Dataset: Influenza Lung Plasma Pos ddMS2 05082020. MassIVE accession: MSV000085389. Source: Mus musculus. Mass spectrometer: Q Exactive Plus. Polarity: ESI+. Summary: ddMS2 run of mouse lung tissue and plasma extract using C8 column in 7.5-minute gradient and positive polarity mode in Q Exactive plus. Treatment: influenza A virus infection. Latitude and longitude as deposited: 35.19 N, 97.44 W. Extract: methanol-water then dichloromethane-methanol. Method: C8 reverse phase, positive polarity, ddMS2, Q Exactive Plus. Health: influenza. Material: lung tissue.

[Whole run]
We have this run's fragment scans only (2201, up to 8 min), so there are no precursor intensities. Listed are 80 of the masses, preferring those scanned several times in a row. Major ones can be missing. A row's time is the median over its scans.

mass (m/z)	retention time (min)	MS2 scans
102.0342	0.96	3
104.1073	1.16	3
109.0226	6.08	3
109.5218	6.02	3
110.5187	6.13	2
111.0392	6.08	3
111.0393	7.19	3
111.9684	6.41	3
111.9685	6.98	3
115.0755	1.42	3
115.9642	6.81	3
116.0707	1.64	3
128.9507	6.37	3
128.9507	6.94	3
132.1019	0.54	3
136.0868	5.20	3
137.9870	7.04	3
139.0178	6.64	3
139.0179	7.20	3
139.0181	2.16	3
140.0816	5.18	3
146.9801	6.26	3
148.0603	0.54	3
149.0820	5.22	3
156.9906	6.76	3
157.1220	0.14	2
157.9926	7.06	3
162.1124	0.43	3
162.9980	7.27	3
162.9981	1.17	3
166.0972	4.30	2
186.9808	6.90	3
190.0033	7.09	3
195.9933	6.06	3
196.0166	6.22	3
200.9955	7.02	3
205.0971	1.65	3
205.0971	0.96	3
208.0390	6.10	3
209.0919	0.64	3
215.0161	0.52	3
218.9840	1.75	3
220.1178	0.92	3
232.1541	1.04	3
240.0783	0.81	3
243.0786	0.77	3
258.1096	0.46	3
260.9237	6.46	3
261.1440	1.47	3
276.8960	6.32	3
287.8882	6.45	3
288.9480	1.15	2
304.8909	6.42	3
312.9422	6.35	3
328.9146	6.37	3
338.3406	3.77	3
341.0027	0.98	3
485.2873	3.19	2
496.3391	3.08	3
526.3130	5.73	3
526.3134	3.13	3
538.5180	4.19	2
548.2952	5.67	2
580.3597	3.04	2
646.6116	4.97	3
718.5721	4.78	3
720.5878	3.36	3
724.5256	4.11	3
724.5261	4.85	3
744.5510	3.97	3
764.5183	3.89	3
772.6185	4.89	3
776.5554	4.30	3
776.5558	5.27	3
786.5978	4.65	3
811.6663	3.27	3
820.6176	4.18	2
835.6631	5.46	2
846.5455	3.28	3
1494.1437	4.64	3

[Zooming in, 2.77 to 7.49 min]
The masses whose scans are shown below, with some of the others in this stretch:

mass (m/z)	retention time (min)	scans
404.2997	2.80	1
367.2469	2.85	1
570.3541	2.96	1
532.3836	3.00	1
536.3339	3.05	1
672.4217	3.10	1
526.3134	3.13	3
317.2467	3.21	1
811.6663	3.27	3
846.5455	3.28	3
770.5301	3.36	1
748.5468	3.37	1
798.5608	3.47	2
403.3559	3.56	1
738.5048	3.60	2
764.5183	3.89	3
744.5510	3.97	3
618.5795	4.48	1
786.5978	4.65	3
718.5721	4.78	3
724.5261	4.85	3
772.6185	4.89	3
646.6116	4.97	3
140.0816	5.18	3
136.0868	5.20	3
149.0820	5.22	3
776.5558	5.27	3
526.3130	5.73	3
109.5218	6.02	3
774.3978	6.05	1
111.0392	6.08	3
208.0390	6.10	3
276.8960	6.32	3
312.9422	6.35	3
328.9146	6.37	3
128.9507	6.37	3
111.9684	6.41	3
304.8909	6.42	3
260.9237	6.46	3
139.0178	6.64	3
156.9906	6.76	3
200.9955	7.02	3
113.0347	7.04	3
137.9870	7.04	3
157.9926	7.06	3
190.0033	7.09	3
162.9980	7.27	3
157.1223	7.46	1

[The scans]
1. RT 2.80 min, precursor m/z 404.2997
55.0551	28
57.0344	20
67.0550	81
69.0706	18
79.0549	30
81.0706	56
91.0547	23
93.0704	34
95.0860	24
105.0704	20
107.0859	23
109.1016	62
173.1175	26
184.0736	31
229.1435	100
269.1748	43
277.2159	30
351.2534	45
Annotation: Ranked ion formulas (unconfirmed): C21H42NO6+, score 0.65. If C21H42NO6+: fragment formulas: 351.2534 C21H35O4+, 229.1435 C12H21O4+, 173.1175 C9H17O3+, 109.1016 C8H13+, 107.0859 C8H11+, 105.0704 C8H9+, 95.0860 C7H11+, 93.0704 C7H9+, 91.0547 C7H7+, 81.0706 C6H9+, 79.0549 C6H7+, 69.0706 C5H9+, 67.0550 C5H7+, 57.0344 C3H5O+, 55.0551 C4H7+.

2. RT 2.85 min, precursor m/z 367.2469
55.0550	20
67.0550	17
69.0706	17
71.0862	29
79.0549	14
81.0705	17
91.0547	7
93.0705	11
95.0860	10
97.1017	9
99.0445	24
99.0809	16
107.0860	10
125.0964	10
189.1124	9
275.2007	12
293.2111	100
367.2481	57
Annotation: The ion is C21H35O5+. Estimated probability 0.96.
Peak formulas, by exact mass:
- 55.0550 C4H7+
- 67.0550 C5H7+
- 69.0706 C5H9+
- 71.0862 C5H11+
- 79.0549 C6H7+
- 81.0705 C6H9+
- 91.0547 C7H7+
- 93.0705 C7H9+
- 95.0860 C7H11+
- 97.1017 C7H13+
- 99.0445 C5H7O2+
- 99.0809 C6H11O+
- 107.0860 C8H11+
- 125.0964 C8H13O+
- 189.1124 C9H17O4+
- 275.2007 C18H27O2+ (C3H8O3 lost)
- 293.2111 C18H29O3+ (C3H6O2 lost)
- 367.2481 C21H35O5+ (precursor)

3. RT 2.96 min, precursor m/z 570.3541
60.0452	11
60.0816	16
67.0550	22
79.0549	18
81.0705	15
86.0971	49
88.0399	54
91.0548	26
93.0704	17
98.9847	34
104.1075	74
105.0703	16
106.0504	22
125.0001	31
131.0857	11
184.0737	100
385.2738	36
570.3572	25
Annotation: Lipid: LPC 22:5 (C30H52NO7P, [M+H]+).
Peak formulas, by exact mass:
- 60.0452 C2H6NO+
- 60.0816 C3H10N+
- 67.0550 C5H7+
- 79.0549 C6H7+
- 81.0705 C6H9+
- 86.0971 C5H12N+
- 88.0399 C3H6NO2+
- 91.0548 C7H7+
- 93.0704 C7H9+
- 98.9847 H4O4P+
- 104.1075 C5H14NO+
- 105.0703 C8H9+
- 106.0504 C3H8NO3+
- 125.0001 C2H6O4P+
- 131.0857 C10H11+
- 184.0737 C5H15NO4P+
- 570.3572 C30H53NO7P+ (precursor)

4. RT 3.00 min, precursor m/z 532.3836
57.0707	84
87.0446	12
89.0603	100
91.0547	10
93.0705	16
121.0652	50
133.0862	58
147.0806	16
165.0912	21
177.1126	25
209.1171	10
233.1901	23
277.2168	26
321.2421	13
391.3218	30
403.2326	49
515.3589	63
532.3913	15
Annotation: The ion is C28H54NO8+. Estimated probability 0.99. Likely class: Benzene and substituted derivatives.
Peak formulas, by exact mass:
- 57.0707 C4H9+
- 87.0446 C4H7O2+
- 91.0547 C7H7+
- 93.0705 C7H9+
- 121.0652 C8H9O+
- 147.0806 C10H11O+
- 165.0912 C10H13O2+
- 209.1171 C12H17O3+
- 233.1901 C16H25O+
- 277.2168 C18H29O2+
- 391.3218 C25H43O3+
- 403.2326 C20H35O8+
- 515.3589 C28H51O8+ (NH3 lost)
- 532.3913 C28H54NO8+ (precursor)

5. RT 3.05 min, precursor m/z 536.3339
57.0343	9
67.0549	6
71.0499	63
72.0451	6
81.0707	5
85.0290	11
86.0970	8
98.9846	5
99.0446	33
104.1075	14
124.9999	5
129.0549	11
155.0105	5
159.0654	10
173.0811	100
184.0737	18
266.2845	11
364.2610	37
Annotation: The ion is C26H51NO8P+. Estimated probability 0.98.
Peak formulas, by exact mass:
- 57.0343 C3H5O+
- 67.0549 C5H7+
- 71.0499 C4H7O+
- 72.0451 C3H6NO+
- 81.0707 C6H9+
- 85.0290 C4H5O2+
- 86.0970 C5H12N+
- 98.9846 H4O4P+
- 99.0446 C5H7O2+
- 104.1075 C5H14NO+
- 124.9999 C2H6O4P+
- 129.0549 C6H9O3+
- 155.0105 C3H8O5P+
- 159.0654 C7H11O4+
- 173.0811 C8H13O4+
- 184.0737 C5H15NO4P+
- 266.2845 C18H36N+
- 364.2610 C18H39NO4P+

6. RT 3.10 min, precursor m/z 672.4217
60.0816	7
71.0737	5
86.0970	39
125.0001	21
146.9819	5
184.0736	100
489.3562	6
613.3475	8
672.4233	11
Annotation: The ion is C35H63NO9P+. Estimated probability 0.96.
Peak formulas, by exact mass:
- 60.0816 C3H10N+
- 86.0970 C5H12N+
- 125.0001 C2H6O4P+
- 184.0736 C5H15NO4P+
- 672.4233 C35H63NO9P+ (precursor)

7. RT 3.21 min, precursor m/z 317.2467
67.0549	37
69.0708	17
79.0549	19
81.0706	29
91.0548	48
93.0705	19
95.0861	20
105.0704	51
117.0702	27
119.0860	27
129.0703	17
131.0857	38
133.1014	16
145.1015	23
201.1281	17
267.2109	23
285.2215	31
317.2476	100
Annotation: The ion is C21H33O2+. Estimated probability 1.00.
Peak formulas, by exact mass:
- 67.0549 C5H7+
- 69.0708 C5H9+
- 79.0549 C6H7+
- 81.0706 C6H9+
- 91.0548 C7H7+
- 93.0705 C7H9+
- 95.0861 C7H11+
- 105.0704 C8H9+
- 117.0702 C9H9+
- 119.0860 C9H11+
- 129.0703 C10H9+
- 131.0857 C10H11+
- 133.1014 C10H13+
- 145.1015 C11H13+
- 201.1281 C14H17O+
- 267.2109 C20H27+
- 285.2215 C20H29O+ (CH4O lost)
- 317.2476 C21H33O2+ (precursor)

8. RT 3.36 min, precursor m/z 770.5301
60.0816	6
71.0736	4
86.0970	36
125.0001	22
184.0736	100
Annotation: The ion is C40H78NNaO9P+. Estimated probability 0.92. Likely class: Glycerophospholipids. This ion alone may not settle the call.
Peak formulas, by exact mass:
- 60.0816 C3H10N+
- 86.0970 C5H12N+

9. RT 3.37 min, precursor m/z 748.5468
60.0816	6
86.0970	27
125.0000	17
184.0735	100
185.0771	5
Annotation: Likely the lipid PC 32:1;O (C40H78NO9P, [M+H]+). Estimated probability 0.81.
Peak formulas, by exact mass:
- 60.0816 C3H10N+
- 86.0970 C5H12N+
- 125.0000 C2H6O4P+
- 184.0735 C5H15NO4P+

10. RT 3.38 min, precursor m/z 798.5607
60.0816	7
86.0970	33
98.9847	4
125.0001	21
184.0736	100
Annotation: The ion is C42H82NNaO9P+. This ion alone may not settle the call. Estimated probability 0.91.
Peak formulas, by exact mass:
- 60.0816 C3H10N+
- 86.0970 C5H12N+

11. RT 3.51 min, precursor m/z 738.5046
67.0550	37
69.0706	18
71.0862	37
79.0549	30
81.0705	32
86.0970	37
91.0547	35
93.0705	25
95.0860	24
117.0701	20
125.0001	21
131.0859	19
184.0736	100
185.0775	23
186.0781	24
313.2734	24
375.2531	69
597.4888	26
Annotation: The ion is C41H73NO8P+. Estimated probability 0.98.
Peak formulas, by exact mass:
- 67.0550 C5H7+
- 69.0706 C5H9+
- 71.0862 C5H11+
- 79.0549 C6H7+
- 81.0705 C6H9+
- 86.0970 C5H12N+
- 91.0547 C7H7+
- 93.0705 C7H9+
- 95.0860 C7H11+
- 117.0701 C9H9+
- 125.0001 C2H6O4P+
- 131.0859 C10H11+
- 184.0736 C5H15NO4P+
- 375.2531 C23H35O4+

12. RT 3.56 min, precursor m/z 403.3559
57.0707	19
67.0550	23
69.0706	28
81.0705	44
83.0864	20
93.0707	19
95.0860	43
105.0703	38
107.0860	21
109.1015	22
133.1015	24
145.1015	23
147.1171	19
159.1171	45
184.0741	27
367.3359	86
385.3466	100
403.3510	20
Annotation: Likely formula C27H46O2 ([M+H]+, ion C27H47O2+). Estimated probability 0.82.
Peak formulas, by exact mass:
- 57.0707 C4H9+
- 67.0550 C5H7+
- 69.0706 C5H9+
- 81.0705 C6H9+
- 83.0864 C6H11+
- 93.0707 C7H9+
- 95.0860 C7H11+
- 105.0703 C8H9+
- 107.0860 C8H11+
- 109.1015 C8H13+
- 133.1015 C10H13+
- 145.1015 C11H13+
- 147.1171 C11H15+
- 159.1171 C12H15+
- 367.3359 C27H43+ (2 H2O lost)
- 385.3466 C27H45O+ (H2O lost)
Candidates for C27H46O2 [M+H]+, with the chance of each:
- CC(C)CCCC(C)C1CCC2C3CC4OC45CC(O)CCC5(C)C3CCC12C 0.24
- 4beta-hydroxy-cholesterol (LMST01010014), CC(C)CCCC(C)C1CCC2C3CC=C4C(O)C(O)CCC4(C)C3CCC12C 0.12
- 5Alpha-Cholestan-3Beta-Ol-6-One, CC(C)CCCC(C)C1CCC2C3CC(=O)C4CC(O)CCC4(C)C3CCC12C 0.07
- CC(C)CCCC(C)C1CC(O)C2C3=C(CCC12C)C1(C)CCC(O)CC1CC3 0.05
- CC(C)CCCC(C)C1CCC2C3CC(=O)C4CCC(O)CC4(C)C3CCC12C 0.03
- none of these 0.49

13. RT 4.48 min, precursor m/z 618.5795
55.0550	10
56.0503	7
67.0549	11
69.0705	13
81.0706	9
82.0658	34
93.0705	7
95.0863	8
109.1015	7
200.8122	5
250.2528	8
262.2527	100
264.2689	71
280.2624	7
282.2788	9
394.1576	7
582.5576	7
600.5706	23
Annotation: Cer 40:3;O2, C40H75NO3, [M+H]+; ceramide by its class-specific fragments.
Peak formulas, by exact mass:
- 55.0550 C4H7+
- 56.0503 C3H6N+
- 67.0549 C5H7+
- 69.0705 C5H9+
- 81.0706 C6H9+
- 82.0658 C5H8N+
- 93.0705 C7H9+
- 95.0863 C7H11+
- 109.1015 C8H13+
- 264.2689 C18H34N+

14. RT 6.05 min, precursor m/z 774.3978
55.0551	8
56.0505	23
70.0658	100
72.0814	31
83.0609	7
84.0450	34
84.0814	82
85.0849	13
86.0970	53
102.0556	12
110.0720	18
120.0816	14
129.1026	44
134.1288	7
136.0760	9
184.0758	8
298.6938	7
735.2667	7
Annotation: By mass alone: 134.1288 C5H16N3O+, 120.0816 C8H10N+, 102.0556 C4H8NO2+, 86.0970 C5H12N+, 84.0814 C5H10N+, 84.0450 C4H6NO+, 83.0609 C4H7N2+, 72.0814 C4H10N+, 70.0658 C4H8N+, 56.0505 C3H6N+, 55.0551 C4H7+. Often a marker: 84.0814 (lysine or pipecolate immonium), 84.0450 (glutamate or glutamine fragment), 70.0658 (proline immonium); isomers are possible.

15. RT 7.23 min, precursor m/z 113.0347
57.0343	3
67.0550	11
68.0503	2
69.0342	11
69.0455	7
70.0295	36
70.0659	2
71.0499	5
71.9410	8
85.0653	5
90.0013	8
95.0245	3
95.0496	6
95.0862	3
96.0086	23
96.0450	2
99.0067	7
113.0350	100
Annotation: Likely formula C4H4N2O2 ([M+H]+, ion C4H5N2O2+). Estimated probability 0.95.
Peak formulas, by exact mass:
- 57.0343 C3H5O+ (CN2O lost)
- 69.0455 C3H5N2+ (CO2 lost)
- 70.0295 C3H4NO+ (HNCO lost)
- 95.0245 C4H3N2O+ (H2O lost)
- 96.0086 C4H2NO2+ (NH3 lost)
- 113.0350 C4H5N2O2+ (precursor)
Candidates for C4H4N2O2 [M+H]+, with the chance of each:
- Uracil, O=c1cc[nH]c(=O)[nH]1 0.33
- none of these 0.67

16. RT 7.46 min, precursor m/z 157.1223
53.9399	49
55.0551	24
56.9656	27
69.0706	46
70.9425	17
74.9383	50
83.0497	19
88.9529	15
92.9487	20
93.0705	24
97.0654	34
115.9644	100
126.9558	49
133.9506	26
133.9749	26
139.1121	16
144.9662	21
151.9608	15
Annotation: Likely formula C9H16O2 ([M+H]+, ion C9H17O2+). Some main peaks are unassigned, so the spectrum may be mixed.

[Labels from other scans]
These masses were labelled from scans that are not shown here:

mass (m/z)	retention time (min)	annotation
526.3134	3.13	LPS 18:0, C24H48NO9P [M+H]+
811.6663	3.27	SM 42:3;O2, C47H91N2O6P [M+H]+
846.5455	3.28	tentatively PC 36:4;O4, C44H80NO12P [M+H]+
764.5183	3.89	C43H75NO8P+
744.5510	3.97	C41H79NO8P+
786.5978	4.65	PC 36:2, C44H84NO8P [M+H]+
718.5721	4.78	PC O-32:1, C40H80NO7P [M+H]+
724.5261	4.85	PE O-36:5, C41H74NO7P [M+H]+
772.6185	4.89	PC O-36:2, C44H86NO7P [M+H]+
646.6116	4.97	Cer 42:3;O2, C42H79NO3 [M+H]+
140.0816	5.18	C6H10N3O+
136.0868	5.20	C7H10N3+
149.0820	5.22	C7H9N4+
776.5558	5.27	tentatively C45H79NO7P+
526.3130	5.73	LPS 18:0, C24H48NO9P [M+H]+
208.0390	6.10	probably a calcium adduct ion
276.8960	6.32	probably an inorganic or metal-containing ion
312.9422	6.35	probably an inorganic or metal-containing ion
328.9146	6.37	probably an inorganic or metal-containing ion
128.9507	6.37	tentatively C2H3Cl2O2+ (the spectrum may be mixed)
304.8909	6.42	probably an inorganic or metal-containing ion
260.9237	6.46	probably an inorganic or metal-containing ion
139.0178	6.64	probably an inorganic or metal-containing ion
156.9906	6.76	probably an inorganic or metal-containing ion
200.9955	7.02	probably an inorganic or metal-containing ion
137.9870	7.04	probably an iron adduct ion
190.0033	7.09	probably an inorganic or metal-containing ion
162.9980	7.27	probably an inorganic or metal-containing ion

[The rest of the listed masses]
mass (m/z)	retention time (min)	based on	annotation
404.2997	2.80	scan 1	unknown
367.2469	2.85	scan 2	C21H35O5+
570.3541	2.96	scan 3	LPC 22:5, C30H52NO7P [M+H]+
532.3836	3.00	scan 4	C28H54NO8+, in a PEG-type series, so probably a contaminant
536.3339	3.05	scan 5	C26H51NO8P+
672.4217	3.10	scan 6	C35H63NO9P+
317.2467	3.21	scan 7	C21H33O2+
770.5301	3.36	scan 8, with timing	probably [M+Na]+ of the molecule that gives 748.5468 (likely PC 32:1;O)
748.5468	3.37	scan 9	likely PC 32:1;O, C40H78NO9P [M+H]+
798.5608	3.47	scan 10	probably C42H82NNaO9P+
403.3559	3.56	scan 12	probably C27H46O2 [M+H]+
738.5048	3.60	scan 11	C41H73NO8P+
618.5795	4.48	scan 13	Cer 40:3;O2, C40H75NO3 [M+H]+
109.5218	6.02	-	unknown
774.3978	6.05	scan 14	unknown
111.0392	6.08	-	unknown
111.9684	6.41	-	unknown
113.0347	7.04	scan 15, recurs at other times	probably C4H4N2O2 [M+H]+ (perhaps background, or a peak's tail)
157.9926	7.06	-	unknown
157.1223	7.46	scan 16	probably C9H16O2 [M+H]+ (the spectrum may be mixed)

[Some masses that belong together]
- At 3.37 min, 2 masses probably come from one molecule, likely PC 32:1;O (C40H78NO9P): 748.5468 [M+H]+ and 770.5301 [M+Na]+.